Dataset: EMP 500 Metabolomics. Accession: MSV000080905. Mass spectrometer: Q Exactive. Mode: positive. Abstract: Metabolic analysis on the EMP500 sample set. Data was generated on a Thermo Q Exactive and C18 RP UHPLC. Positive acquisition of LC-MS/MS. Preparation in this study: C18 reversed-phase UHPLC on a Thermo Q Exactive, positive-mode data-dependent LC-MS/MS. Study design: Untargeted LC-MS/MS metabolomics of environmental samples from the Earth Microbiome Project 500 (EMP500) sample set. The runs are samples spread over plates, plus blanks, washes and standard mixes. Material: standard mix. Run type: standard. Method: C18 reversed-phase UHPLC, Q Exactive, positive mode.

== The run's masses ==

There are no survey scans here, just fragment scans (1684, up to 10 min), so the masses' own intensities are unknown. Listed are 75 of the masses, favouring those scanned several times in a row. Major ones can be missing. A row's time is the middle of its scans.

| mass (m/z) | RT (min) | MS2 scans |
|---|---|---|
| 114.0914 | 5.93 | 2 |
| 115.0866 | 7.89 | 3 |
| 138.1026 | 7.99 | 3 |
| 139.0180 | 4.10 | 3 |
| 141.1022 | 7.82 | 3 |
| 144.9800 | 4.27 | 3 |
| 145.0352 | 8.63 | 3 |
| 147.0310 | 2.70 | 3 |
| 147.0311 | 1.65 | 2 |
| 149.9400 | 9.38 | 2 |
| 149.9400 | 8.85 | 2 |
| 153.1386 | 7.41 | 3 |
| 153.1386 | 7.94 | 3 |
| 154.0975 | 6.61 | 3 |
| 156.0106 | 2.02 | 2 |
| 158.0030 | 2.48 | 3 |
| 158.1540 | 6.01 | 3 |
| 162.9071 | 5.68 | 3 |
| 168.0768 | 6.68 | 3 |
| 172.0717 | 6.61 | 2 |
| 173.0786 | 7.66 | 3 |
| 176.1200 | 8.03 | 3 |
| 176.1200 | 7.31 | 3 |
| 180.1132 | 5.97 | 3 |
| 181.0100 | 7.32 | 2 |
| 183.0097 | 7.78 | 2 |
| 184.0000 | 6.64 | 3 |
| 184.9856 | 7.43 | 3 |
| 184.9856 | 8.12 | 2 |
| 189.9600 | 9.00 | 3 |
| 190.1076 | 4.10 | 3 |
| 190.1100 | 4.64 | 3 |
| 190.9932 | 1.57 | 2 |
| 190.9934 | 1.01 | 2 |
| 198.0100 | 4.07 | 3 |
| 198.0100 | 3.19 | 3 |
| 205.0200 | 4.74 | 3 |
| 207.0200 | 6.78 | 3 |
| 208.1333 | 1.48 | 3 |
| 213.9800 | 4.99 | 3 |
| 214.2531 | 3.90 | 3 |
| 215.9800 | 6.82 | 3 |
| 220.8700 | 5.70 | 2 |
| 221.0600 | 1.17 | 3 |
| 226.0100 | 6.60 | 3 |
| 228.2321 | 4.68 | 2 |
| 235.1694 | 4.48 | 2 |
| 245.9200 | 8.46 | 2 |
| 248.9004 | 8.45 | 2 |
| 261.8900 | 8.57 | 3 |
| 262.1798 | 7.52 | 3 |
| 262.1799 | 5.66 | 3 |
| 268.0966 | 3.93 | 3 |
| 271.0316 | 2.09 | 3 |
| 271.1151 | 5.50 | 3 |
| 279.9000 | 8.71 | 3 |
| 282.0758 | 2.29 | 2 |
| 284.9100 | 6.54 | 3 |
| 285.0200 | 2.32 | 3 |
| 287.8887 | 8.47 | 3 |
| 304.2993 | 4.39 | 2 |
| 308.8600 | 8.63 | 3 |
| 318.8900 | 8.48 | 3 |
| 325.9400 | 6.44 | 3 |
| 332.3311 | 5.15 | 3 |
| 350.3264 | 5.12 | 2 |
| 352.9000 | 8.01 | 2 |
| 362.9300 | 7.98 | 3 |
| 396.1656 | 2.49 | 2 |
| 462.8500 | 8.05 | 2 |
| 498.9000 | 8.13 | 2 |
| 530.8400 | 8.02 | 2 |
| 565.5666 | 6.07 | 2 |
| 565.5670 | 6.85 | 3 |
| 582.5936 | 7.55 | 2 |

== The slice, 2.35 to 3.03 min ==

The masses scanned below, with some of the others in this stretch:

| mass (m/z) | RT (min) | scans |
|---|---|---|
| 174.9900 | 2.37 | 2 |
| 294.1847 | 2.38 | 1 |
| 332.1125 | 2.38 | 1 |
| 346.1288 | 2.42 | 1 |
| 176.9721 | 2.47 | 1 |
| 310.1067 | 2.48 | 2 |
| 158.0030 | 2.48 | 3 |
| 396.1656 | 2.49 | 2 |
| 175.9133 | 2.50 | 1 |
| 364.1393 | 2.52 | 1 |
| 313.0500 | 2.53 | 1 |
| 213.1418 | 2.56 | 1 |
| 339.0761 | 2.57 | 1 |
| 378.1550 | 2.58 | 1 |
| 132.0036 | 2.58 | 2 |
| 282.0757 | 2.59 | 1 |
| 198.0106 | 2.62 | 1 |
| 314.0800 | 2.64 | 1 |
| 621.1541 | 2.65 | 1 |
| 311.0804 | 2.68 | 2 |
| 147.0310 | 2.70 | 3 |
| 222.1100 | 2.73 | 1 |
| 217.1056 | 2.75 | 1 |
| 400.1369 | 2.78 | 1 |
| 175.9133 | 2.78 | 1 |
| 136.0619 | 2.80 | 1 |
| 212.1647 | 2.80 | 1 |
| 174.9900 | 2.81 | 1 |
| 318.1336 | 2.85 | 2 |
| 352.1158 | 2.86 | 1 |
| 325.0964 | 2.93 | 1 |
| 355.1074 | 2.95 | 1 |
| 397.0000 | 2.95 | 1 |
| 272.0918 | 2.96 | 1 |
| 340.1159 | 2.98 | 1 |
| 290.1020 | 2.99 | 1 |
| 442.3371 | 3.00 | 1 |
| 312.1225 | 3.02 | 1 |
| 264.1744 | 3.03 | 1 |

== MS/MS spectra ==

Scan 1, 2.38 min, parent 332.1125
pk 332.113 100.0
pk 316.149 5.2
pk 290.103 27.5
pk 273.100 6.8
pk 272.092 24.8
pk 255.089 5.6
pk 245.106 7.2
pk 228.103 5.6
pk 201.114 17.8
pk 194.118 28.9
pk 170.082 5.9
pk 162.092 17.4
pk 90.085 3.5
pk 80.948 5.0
Ion formula probably C17H18NO6+. Estimated probability 0.78.
Fragment ions:
- 162.092 C10H12NO+
- 170.082 C8H12NO3+
- 201.114 C13H15NO+•
- 228.103 C14H14NO2+
- 245.106 C14H15NO3+•
- 255.089 C15H13NO3+•
- 272.092 C15H14NO4+ loss of C2H4O2
- 273.100 C15H15NO4+•
- 290.103 C15H16NO5+ loss of C2H2O
- 332.113 precursor

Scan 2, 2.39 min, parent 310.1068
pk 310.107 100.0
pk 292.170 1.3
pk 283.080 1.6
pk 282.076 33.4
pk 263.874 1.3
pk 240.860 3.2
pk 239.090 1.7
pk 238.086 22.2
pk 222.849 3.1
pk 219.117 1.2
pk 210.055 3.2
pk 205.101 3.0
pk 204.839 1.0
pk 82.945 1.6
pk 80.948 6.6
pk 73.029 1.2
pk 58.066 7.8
Ion formula C18H16NO4+; adduct and structure open. A better scan would help confirm this. Estimated probability 0.95.
Fragment ions:
- 58.066 C3H8N+
- 205.101 C16H13+
- 210.055 C13H8NO2+
- 238.086 C15H12NO2+ loss of C3H4O2
- 282.076 C16H12NO4+ loss of C2H4
- 310.107 precursor
Possible structures for C18H15NO4 [M+H]+ (probability):
- ethyl 4-(1,3-dioxo-4H-isoquinolin-2-yl)benzoate, CCOC(=O)c1ccc(N2C(=O)Cc3ccccc3C2=O)cc1 0.08
- ethyl 2-(4-hydroxyphenyl)-4-oxoquinoline-1-carboxylate, CCOC(=O)n1c(-c2ccc(O)cc2)cc(=O)c2ccccc21 0.03
- ethyl N-(2-oxo-3-phenylchromen-7-yl)carbamate, CCOC(=O)Nc1ccc2cc(-c3ccccc3)c(=O)oc2c1 0.03
- not listed 0.86

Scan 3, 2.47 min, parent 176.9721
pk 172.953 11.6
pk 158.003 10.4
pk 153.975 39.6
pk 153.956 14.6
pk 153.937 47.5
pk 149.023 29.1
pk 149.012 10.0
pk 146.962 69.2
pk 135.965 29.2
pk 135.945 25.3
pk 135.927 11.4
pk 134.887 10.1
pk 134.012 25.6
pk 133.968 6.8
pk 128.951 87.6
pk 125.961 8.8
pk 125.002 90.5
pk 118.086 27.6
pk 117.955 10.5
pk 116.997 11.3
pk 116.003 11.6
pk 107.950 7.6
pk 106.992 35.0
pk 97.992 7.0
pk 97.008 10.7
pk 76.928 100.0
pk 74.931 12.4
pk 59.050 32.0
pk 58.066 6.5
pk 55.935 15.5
Likely inorganic or metal-containing ion. A better scan would help confirm this. Estimated probability 0.78.

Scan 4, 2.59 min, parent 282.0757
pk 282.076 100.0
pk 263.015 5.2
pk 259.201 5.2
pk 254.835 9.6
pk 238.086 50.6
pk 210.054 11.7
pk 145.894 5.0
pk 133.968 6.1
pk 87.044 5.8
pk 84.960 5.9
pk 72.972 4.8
Ion formula probably C16H12NO4+. A better scan would help confirm this. Estimated probability 0.81.
Fragment ions:
- 210.054 C13H8NO2+ loss of C3H4O2
- 238.086 C15H12NO2+ loss of CO2
- 282.076 precursor

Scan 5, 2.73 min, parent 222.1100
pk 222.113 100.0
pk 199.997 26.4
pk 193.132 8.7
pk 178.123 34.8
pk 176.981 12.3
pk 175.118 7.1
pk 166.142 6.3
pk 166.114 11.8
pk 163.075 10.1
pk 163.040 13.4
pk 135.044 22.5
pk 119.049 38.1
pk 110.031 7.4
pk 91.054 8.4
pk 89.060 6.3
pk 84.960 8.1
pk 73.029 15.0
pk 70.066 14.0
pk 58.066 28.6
Ion C12H16NO3+, likely [M+H]+ of C12H15NO3; structure open. Estimated probability 0.86.
Fragment ions:
- 58.066 C3H8N+
- 70.066 C4H8N+
- 73.029 C3H5O2+
- 91.054 C7H7+
- 119.049 C8H7O+
- 135.044 C8H7O2+ loss of C4H9NO
- 163.040 C9H7O3+ loss of C3H9N
- 163.075 C10H11O2+ loss of C2H5NO
- 178.123 C11H16NO+ loss of CO2
- 222.113 precursor

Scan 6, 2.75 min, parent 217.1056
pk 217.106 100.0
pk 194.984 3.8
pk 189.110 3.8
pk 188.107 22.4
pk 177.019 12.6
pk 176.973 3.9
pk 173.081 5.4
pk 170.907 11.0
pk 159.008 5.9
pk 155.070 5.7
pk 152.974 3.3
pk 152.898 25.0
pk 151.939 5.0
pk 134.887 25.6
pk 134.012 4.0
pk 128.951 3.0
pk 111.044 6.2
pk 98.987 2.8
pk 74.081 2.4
Ion formula probably C9H14N4NaO+. This spectrum alone may not be enough to confirm it.

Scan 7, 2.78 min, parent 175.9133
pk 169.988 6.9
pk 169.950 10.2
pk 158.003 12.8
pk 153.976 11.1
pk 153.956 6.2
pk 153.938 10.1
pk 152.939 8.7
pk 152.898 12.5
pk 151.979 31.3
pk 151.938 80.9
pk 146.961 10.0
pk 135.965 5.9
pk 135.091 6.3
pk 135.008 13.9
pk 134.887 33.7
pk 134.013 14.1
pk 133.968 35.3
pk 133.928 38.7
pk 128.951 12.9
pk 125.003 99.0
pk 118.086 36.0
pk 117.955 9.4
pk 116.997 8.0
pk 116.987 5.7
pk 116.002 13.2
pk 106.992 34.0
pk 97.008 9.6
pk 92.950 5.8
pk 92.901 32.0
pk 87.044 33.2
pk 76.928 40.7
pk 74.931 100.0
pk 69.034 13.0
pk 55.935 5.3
Likely inorganic or metal-containing ion. Estimated probability 0.80.

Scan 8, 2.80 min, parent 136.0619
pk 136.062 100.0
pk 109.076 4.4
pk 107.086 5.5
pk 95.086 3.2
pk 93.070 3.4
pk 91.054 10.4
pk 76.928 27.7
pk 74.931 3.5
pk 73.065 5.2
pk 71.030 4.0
Ion formula probably C5H6N5+.

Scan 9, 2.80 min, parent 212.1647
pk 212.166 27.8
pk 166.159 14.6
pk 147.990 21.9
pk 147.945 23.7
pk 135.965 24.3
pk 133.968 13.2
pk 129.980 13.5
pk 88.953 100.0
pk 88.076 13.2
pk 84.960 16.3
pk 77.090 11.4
Ion formula probably C12H22NO2+. A better scan would help confirm this. Some main peaks are unassigned, so the spectrum may be mixed.

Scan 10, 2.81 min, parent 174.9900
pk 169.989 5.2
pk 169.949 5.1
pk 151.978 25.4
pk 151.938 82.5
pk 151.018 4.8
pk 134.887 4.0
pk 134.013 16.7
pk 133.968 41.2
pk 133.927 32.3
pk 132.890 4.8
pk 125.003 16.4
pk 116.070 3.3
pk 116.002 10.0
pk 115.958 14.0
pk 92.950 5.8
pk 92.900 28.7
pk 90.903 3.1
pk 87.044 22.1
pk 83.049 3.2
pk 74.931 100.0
Likely inorganic or metal-containing ion. Estimated probability 0.80.

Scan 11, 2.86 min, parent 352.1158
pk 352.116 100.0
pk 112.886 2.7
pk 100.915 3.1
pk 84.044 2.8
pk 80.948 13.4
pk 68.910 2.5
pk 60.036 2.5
Ion formula C18H19NNaO5+; adduct and structure open. This ion alone may not settle the call.

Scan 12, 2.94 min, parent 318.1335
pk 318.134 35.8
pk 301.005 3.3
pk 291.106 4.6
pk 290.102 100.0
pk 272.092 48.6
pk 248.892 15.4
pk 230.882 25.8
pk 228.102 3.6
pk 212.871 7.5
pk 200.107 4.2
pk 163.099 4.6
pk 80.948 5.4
Ion formula probably C17H20NO5+. Estimated probability 0.68.
Fragment ions:
- 200.107 C13H14NO+
- 272.092 C15H14NO4+ loss of C2H6O
- 290.102 C15H16NO5+ loss of C2H4
- 318.134 precursor

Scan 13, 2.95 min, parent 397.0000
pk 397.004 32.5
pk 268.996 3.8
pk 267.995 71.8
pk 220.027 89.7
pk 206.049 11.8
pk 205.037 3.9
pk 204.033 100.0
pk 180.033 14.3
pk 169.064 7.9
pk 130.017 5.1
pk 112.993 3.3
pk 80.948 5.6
Formula candidates: C14H10ClN4O6S+ 0.09.

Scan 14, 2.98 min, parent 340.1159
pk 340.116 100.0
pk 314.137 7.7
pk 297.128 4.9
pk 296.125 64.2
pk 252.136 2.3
Ion formula probably C17H19NNaO5+. This ion alone may not settle the call. Estimated probability 0.72.
Fragment ions:
- 296.125 C16H19NNaO3+ loss of CO2
- 340.116 precursor

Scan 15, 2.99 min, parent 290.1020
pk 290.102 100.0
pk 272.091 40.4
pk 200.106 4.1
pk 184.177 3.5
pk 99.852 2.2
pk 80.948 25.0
Ion formula probably C15H16NO5+. Estimated probability 0.57.
Fragment ions:
- 200.106 C13H14NO+ loss of C2H2O4
- 272.091 C15H14NO4+ loss of H2O
- 290.102 precursor

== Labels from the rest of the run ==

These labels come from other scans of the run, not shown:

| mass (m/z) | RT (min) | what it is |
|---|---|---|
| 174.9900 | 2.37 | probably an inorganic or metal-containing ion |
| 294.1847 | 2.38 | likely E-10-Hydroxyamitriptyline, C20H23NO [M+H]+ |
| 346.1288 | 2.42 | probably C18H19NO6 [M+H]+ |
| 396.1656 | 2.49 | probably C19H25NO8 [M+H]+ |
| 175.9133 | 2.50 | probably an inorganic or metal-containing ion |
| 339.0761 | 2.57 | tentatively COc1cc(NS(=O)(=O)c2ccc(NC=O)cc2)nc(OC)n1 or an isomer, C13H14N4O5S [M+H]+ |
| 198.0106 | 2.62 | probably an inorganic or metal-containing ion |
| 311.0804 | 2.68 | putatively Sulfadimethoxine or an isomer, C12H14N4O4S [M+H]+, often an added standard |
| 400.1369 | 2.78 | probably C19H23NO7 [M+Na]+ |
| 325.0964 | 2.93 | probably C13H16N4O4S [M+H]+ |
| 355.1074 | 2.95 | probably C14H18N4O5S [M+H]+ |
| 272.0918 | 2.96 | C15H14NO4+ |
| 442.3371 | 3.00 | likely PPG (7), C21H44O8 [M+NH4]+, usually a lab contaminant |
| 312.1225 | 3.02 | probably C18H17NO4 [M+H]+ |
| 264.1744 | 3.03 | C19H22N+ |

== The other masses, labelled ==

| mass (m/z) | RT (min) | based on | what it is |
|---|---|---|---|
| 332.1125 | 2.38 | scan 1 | tentatively C17H18NO6+ |
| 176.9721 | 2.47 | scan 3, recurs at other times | probably an inorganic or metal-containing ion (perhaps background, or a peak's tail) |
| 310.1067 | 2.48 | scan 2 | probably C18H16NO4+ |
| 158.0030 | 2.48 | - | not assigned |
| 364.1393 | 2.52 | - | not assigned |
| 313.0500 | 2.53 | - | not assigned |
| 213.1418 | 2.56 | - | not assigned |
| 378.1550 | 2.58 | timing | probably [M+H-H2O]+ of the molecule that gives 396.1656 (C19H25NO8) |
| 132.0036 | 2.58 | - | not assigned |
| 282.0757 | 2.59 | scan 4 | tentatively C16H12NO4+ |
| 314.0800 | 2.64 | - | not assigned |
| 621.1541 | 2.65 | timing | probably [2M+H]+ of the molecule that gives 311.0804 (putatively Sulfadimethoxine or an isomer), often an added standard |
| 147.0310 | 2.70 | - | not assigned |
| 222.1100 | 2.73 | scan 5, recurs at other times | probably C12H15NO3 [M+H]+ (perhaps background, or a peak's tail) |
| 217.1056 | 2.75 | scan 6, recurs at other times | tentatively C9H14N4NaO+ (perhaps background, or a peak's tail) |
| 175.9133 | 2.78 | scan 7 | probably an inorganic or metal-containing ion |
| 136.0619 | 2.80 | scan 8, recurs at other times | tentatively C5H6N5+ (perhaps background, or a peak's tail) |
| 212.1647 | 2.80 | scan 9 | tentatively C12H22NO2+ (the spectrum may be mixed) |
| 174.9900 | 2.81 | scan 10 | probably an inorganic or metal-containing ion |
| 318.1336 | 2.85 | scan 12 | tentatively C17H20NO5+ |
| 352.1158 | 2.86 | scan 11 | probably C18H19NNaO5+ |
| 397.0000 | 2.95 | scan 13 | not assigned |
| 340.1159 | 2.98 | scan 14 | tentatively C17H19NNaO5+ |
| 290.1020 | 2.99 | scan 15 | tentatively C15H16NO5+ |

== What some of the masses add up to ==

- At 2.49 min, 2 masses probably come from one molecule, C19H25NO8: 396.1656 [M+H]+ and 378.1550 [M+H-H2O]+.
- At 2.68 min, 2 masses probably come from one molecule, putatively Sulfadimethoxine or an isomer (C12H14N4O4S), often an added standard: 311.0804 [M+H]+ and 621.1541 [2M+H]+.